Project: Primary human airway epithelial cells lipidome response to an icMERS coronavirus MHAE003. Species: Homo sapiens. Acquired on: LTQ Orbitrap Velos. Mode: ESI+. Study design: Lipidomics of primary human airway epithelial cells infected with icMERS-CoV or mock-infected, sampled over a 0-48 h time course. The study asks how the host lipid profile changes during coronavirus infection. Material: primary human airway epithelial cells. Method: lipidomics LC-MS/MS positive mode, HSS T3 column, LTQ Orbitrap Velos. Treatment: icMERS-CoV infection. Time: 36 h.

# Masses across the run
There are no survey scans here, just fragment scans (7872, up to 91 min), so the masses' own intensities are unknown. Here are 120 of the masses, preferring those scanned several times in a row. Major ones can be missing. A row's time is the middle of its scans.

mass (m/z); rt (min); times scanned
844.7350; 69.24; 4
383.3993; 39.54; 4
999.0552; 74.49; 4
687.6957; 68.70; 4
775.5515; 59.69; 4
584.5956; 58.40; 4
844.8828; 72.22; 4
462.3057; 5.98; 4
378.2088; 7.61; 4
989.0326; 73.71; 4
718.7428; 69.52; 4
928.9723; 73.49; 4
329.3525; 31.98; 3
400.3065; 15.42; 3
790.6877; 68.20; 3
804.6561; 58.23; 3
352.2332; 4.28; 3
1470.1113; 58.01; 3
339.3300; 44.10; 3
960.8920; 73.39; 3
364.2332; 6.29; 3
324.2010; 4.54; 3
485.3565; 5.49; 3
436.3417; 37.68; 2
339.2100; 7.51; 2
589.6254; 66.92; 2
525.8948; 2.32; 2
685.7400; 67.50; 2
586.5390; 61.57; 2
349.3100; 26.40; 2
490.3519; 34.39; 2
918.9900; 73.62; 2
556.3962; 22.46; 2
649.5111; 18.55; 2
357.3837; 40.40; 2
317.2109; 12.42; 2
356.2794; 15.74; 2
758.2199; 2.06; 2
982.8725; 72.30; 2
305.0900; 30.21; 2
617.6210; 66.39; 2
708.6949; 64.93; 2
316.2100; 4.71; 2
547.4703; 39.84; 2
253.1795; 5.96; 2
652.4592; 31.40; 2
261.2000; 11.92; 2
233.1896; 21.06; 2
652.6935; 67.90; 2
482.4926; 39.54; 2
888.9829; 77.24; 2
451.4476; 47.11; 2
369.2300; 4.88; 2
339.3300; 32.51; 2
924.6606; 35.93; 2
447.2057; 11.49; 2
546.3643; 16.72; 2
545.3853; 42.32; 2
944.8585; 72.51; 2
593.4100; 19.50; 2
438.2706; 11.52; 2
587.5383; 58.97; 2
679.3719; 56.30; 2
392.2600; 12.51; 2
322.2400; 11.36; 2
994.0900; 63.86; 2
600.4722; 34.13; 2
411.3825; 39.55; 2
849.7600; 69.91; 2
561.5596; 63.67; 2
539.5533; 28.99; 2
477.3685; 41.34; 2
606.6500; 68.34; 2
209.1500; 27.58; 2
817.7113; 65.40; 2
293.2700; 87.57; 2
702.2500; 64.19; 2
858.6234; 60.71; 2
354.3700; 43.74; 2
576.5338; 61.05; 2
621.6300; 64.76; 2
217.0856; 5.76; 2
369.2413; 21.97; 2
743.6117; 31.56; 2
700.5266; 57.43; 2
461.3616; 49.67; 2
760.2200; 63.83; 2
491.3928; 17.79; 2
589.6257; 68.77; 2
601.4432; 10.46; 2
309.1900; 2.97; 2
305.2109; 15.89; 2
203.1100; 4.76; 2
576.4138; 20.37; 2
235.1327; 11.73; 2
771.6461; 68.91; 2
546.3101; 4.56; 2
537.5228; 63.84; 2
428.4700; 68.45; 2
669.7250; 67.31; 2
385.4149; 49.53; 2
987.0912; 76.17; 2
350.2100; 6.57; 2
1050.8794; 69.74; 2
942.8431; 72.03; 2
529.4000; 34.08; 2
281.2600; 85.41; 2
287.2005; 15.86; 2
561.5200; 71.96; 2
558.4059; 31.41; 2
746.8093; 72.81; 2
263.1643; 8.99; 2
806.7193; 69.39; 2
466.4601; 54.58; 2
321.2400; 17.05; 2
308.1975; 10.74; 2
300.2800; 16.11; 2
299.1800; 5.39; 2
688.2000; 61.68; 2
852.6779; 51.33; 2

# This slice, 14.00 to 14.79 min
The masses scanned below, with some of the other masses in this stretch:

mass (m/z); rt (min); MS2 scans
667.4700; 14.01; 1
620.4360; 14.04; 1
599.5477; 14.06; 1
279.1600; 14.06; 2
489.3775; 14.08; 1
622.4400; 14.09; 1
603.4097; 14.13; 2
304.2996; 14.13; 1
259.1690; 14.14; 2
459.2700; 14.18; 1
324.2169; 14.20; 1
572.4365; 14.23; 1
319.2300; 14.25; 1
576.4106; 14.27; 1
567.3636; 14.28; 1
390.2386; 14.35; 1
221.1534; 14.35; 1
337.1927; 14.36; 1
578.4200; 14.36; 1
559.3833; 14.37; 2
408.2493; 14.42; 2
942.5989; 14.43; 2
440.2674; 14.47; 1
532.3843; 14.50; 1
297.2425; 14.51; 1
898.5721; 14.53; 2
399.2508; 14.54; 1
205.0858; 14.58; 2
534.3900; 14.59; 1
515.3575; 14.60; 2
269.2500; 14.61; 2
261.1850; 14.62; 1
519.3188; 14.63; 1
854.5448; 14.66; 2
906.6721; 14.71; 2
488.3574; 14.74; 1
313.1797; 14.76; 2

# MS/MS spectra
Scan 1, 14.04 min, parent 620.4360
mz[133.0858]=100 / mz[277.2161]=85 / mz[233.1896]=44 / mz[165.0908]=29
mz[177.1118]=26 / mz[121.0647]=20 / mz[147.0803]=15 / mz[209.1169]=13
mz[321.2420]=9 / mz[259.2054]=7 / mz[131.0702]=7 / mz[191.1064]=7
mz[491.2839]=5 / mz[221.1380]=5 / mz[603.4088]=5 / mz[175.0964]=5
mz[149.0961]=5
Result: C32H62NO10+; most likely C32H58O10 as [M+NH4]+. No structure assigned. Class: Benzene and substituted derivatives.
Structure candidates for C32H58O10 [M+NH4]+, most likely first:
  Igepal CA, CC(C)(C)CC(C)(C)c1ccc(OCCOCCOCCOCCOCCOCCOCCOCCOCCO)cc1: 0.44
  CCCCCCCCc1ccc(OCCOCCOCCOCCOCCOCCOCCOCCOCCO)cc1: 0.14
  something else: 0.42

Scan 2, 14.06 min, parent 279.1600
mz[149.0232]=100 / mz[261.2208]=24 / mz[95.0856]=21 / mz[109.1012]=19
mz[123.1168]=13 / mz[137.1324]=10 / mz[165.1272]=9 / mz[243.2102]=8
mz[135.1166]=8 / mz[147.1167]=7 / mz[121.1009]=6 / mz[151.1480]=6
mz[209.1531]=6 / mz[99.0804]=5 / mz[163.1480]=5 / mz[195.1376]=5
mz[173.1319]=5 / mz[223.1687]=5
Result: Tentative composition C16H23O4+. A better scan would help confirm this.

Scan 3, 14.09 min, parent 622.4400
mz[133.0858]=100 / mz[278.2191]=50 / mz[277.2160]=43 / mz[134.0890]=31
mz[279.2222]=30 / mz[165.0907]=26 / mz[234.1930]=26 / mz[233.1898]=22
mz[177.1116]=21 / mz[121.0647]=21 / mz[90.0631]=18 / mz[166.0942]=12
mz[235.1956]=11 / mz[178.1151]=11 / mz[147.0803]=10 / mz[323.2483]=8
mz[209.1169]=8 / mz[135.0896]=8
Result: Tentative composition C32H62NO10+. The selected precursor is its M+2 isotope peak.

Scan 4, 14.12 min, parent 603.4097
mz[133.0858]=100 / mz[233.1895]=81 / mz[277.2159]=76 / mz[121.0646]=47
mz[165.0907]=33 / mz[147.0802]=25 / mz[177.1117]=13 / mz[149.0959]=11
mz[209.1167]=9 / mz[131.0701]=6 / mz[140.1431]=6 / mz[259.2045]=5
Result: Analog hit: Nonoxynol-9 | CCCCCCCCCc1ccc(OCCOCCOCCOCCOCCOCCOCCOCCOCCO)cc1 | [M+H]+ | delta -14.0157 | -CH2. That gives C32H58O10 ([M+H]+). Probably one CH2 fewer (demethylated form or lower homolog); the site is not known. The formula is firmer than the structure.

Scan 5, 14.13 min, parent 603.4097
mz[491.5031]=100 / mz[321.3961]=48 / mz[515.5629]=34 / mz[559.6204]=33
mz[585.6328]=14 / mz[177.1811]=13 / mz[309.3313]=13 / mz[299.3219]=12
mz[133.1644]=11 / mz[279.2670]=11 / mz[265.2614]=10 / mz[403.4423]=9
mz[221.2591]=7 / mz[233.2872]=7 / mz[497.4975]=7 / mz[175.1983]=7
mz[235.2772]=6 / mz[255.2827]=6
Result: Tentative composition C32H59O10+. A better scan would help confirm this. Some main peaks are unassigned, so the spectrum may be mixed.

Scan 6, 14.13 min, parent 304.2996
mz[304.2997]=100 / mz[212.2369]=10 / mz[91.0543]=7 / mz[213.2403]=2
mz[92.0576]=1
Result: Benzododecinium, CCCCCCCCCCCC[N+](C)(C)Cc1ccccc1 or a close isomer (C21H38N, [M]+).

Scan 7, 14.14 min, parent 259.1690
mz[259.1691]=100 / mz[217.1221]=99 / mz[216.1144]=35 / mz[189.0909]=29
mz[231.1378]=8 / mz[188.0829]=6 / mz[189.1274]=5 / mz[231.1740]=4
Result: The ion is C17H23O2+.

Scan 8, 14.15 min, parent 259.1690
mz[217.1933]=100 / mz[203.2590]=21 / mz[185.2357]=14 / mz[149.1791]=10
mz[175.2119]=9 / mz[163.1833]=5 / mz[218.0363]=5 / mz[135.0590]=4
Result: The ion is C17H23O2+. A better scan would help confirm this. Some main peaks are unassigned, so the spectrum may be mixed.

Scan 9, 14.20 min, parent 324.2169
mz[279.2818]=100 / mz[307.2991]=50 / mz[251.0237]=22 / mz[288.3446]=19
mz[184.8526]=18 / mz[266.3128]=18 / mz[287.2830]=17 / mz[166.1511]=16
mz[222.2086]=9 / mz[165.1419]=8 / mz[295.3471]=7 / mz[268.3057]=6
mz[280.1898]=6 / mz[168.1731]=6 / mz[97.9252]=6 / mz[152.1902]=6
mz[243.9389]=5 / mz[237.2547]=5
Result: Tentative composition C18H30NO4+. A better scan would help confirm this.

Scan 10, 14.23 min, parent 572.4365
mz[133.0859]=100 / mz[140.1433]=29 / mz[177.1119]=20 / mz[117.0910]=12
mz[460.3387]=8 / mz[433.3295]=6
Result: The ion is C28H62NO10+. Class: Organooxygen compounds.

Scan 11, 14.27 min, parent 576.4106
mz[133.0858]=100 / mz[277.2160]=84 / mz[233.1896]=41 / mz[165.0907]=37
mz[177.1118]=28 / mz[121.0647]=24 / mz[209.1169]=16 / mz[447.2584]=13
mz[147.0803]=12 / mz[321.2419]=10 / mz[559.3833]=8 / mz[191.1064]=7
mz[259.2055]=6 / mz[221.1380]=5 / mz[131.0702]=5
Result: [M+NH4]+ of C30H54O9; best candidate, uncertain: Anapoe-X-114, CC(C)(C)CC(C)(C)c1ccc(OCCOCCOCCOCCOCCOCCOCCOCCO)cc1. Class: Benzene and substituted derivatives.
Structure candidates for C30H54O9 [M+NH4]+, most likely first:
  Anapoe-X-114, CC(C)(C)CC(C)(C)c1ccc(OCCOCCOCCOCCOCCOCCOCCOCCO)cc1: 0.61
  something else: 0.39

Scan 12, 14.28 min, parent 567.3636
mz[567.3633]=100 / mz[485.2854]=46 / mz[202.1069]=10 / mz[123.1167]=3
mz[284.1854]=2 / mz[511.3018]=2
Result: C30H51N2O8+; most likely C30H50N2O8 as [M+H]+. No structure assigned.

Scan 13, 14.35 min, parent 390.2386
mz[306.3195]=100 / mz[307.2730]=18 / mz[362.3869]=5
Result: Tentative composition C21H32N3O4+. This ion alone may not settle the call. Some main peaks are unassigned, so the spectrum may be mixed.

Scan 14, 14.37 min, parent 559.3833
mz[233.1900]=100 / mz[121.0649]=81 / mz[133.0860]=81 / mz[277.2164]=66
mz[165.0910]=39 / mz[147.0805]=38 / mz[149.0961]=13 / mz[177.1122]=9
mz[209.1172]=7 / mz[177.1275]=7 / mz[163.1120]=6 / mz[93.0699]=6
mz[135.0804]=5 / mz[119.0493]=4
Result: The ion is C30H55O9+.

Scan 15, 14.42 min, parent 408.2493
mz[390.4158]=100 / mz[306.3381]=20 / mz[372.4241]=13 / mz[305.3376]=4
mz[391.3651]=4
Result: Tentative composition C21H34N3O5+. A better scan would help confirm this. Some main peaks are unassigned, so the spectrum may be mixed.

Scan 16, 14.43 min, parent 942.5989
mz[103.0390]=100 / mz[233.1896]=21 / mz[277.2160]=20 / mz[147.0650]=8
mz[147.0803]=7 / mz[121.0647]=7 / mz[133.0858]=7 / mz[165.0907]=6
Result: C46H88NO18+; most likely C46H84O18 as [M+NH4]+. No structure assigned.
Structure candidates for C46H84O18 [M+NH4]+, most likely first:
  CCCCCCCCc1ccc(OCCOCCOCCOCCOCCOCCOCCOCCOCCOCCOCCOCCOCCOCCOCCOCC(=O)O)cc1: 0.31
  CC(C)(C)CC(C)(C)c1ccc(OCCOCCOCCOCCOCCOCCOCCOCCOCCOCCOCCOCCOCCOCCOCCOCC(=O)O)cc1 (in silico): 0.12
  something else: 0.57

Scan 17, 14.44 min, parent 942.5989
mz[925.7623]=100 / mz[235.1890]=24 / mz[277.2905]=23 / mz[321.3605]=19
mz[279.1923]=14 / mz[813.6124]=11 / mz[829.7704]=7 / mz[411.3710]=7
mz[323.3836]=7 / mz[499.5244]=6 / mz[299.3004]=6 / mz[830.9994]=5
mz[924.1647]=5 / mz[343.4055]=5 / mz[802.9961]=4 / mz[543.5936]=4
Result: The ion is C46H88NO18+. A better scan would help confirm this. Some main peaks are unassigned, so the spectrum may be mixed.

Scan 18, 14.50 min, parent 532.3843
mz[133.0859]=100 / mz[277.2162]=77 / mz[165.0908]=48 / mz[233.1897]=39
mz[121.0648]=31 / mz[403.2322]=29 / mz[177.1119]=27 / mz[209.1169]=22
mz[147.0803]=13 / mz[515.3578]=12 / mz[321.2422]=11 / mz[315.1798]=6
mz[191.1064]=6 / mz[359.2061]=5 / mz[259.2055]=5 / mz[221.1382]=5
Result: [M+NH4]+ of C28H50O8, probably CC(C)(C)CC(C)(C)c1ccc(OCCOCCOCCOCCOCCOCCOCCO)cc1. Class: Benzene and substituted derivatives.
Structure candidates for C28H50O8 [M+NH4]+, most likely first:
  CC(C)(C)CC(C)(C)c1ccc(OCCOCCOCCOCCOCCOCCOCCO)cc1: 0.74
  something else: 0.26

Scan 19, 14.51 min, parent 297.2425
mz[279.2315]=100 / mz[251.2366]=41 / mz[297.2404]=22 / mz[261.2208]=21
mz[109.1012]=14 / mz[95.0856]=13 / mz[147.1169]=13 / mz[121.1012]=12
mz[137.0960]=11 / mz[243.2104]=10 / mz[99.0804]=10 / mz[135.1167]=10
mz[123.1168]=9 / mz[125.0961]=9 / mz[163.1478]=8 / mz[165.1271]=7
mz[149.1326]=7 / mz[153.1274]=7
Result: C18H33O3+; most likely C18H32O3 as [M+H]+. No structure assigned.

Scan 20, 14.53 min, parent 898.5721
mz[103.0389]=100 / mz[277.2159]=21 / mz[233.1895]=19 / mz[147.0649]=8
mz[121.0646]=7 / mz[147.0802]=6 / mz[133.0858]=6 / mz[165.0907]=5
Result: C44H84NO17+; most likely C44H80O17 as [M+NH4]+. No structure assigned.
Structure candidates for C44H80O17 [M+NH4]+, most likely first:
  CCCCCCCCc1ccc(OCCOCCOCCOCCOCCOCCOCCOCCOCCOCCOCCOCCOCCOCCOCC(=O)O)cc1: 0.26
  CC(C)(C)CC(C)(C)c1ccc(OCCOCCOCCOCCOCCOCCOCCOCCOCCOCCOCCOCCOCCOCCOCC(=O)O)cc1 (in silico): 0.09
  something else: 0.65

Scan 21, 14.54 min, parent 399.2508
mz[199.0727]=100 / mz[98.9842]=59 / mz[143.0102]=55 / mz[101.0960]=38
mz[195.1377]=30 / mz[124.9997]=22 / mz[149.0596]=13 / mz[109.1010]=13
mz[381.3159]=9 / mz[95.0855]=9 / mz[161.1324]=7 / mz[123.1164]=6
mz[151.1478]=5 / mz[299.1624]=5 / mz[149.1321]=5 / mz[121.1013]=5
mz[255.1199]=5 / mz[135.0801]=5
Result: [M+H]+ of C18H39O7P, probably Tri(butoxyethyl)phosphate, CCCCOCCOP(=O)(OCCOCCCC)OCCOCCCC.
Structure candidates for C18H39O7P [M+H]+, most likely first:
  Tri(butoxyethyl)phosphate, CCCCOCCOP(=O)(OCCOCCCC)OCCOCCCC: 0.79
  tris[1-(2-methylpropoxy)ethyl] phosphate, CC(C)COC(C)OP(=O)(OC(C)OCC(C)C)OC(C)OCC(C)C: 0.03
  something else: 0.18

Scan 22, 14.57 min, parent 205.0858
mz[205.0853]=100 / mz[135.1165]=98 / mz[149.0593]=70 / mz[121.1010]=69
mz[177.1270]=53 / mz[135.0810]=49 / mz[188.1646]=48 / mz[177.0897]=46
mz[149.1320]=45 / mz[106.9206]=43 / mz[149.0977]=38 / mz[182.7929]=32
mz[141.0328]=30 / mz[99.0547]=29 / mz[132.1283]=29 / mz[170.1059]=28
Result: The ion is C12H13O3+. A better scan would help confirm this.

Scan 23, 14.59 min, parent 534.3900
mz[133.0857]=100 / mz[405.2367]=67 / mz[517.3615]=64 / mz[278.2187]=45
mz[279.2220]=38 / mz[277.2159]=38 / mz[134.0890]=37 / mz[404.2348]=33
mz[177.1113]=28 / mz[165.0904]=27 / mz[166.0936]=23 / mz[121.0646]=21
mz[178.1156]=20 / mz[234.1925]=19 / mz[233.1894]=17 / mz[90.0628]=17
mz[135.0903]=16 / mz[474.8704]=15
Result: Tentative composition C28H54NO8+. The selected precursor is its M+2 isotope peak.

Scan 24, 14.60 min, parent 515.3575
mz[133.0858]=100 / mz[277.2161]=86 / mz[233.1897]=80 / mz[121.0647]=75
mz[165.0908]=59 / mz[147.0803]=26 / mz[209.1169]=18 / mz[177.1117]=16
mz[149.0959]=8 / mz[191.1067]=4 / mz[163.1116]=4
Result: [M+H]+ of C28H50O8; best candidate, uncertain: CC(C)(C)CC(C)(C)c1ccc(OCCOCCOCCOCCOCCOCCOCCO)cc1. Class: Benzene and substituted derivatives.
Structure candidates for C28H50O8 [M+H]+, most likely first:
  CC(C)(C)CC(C)(C)c1ccc(OCCOCCOCCOCCOCCOCCOCCO)cc1: 0.67
  CCCCCCCCc1ccc(OCCOCCOCCOCCOCCOCCOCCO)cc1: 0.03
  something else: 0.30

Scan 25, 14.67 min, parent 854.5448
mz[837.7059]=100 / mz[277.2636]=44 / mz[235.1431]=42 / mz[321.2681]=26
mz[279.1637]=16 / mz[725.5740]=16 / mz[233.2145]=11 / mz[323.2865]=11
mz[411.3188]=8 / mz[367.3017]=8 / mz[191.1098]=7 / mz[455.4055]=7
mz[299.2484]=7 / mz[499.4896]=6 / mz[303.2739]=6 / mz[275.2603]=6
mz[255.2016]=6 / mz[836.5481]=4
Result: The ion is C42H80NO16+. A better scan would help confirm this. Some main peaks are unassigned, so the spectrum may be mixed.

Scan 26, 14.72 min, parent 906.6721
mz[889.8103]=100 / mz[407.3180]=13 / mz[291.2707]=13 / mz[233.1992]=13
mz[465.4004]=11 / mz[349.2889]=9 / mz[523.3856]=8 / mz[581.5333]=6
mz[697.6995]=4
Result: The ion is C45H96NO16+. A better scan would help confirm this. Some main peaks are unassigned, so the spectrum may be mixed.

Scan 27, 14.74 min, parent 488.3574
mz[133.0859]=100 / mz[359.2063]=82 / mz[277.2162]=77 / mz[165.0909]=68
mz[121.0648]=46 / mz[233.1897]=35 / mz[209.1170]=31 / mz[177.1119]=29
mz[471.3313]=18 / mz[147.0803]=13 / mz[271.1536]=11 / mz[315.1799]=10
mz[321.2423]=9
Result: [M+NH4]+ of C26H46O7, probably CC(C)(C)CC(C)(C)c1ccc(OCCOCCOCCOCCOCCOCCO)cc1. Class: Benzene and substituted derivatives.
Structure candidates for C26H46O7 [M+NH4]+, most likely first:
  CC(C)(C)CC(C)(C)c1ccc(OCCOCCOCCOCCOCCOCCO)cc1: 0.73
  something else: 0.27

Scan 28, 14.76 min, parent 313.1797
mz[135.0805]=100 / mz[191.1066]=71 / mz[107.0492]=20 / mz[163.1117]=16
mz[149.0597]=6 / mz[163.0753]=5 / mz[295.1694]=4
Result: The ion is C20H25O3+.

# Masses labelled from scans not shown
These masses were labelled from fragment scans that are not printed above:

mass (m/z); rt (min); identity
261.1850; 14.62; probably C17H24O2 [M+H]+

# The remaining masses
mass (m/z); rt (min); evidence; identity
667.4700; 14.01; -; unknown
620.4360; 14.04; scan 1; probably C32H58O10 [M+NH4]+
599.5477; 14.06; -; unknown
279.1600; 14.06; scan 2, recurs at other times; tentatively C16H23O4+ (perhaps background, or a peak's tail)
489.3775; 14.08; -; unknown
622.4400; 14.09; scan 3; perhaps an isotope peak of C32H62NO10+
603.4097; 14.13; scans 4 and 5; probably C32H58O10 [M+H]+
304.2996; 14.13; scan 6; Benzododecinium or an isomer, C21H38N [M]+, usually a lab contaminant
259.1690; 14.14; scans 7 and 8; C17H23O2+
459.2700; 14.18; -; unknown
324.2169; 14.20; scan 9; tentatively C18H30NO4+
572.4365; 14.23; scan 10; C28H62NO10+
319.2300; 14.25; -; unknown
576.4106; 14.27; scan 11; tentatively Anapoe-X-114, C30H54O9 [M+NH4]+, usually a lab contaminant
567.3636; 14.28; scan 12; probably C30H50N2O8 [M+H]+
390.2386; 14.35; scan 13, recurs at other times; tentatively C21H32N3O4+ (the spectrum may be mixed) (perhaps background, or a peak's tail)
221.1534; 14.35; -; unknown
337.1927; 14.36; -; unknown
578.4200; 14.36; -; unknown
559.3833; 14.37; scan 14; C30H55O9+
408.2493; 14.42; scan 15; tentatively C21H34N3O5+ (the spectrum may be mixed)
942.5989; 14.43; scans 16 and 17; probably C46H84O18 [M+NH4]+
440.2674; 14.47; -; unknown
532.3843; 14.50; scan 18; likely CC(C)(C)CC(C)(C)c1ccc(OCCOCCOCCOCCOCCOCCOCCO)cc1, C28H50O8 [M+NH4]+, usually a lab contaminant
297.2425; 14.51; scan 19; probably C18H32O3 [M+H]+
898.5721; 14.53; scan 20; probably C44H80O17 [M+NH4]+
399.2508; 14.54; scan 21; likely Tri(butoxyethyl)phosphate, C18H39O7P [M+H]+, usually a lab contaminant
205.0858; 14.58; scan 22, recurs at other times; probably C12H13O3+ (perhaps background, or a peak's tail)
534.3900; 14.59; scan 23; perhaps an isotope peak of C28H54NO8+
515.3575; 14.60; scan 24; tentatively CC(C)(C)CC(C)(C)c1ccc(OCCOCCOCCOCCOCCOCCOCCO)cc1, C28H50O8 [M+H]+, usually a lab contaminant
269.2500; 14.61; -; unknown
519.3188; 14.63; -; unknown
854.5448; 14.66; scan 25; probably C42H80NO16+ (the spectrum may be mixed)
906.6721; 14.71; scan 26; probably C45H96NO16+ (the spectrum may be mixed)
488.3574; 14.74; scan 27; likely CC(C)(C)CC(C)(C)c1ccc(OCCOCCOCCOCCOCCOCCO)cc1, C26H46O7 [M+NH4]+, usually a lab contaminant
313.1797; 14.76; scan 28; C20H25O3+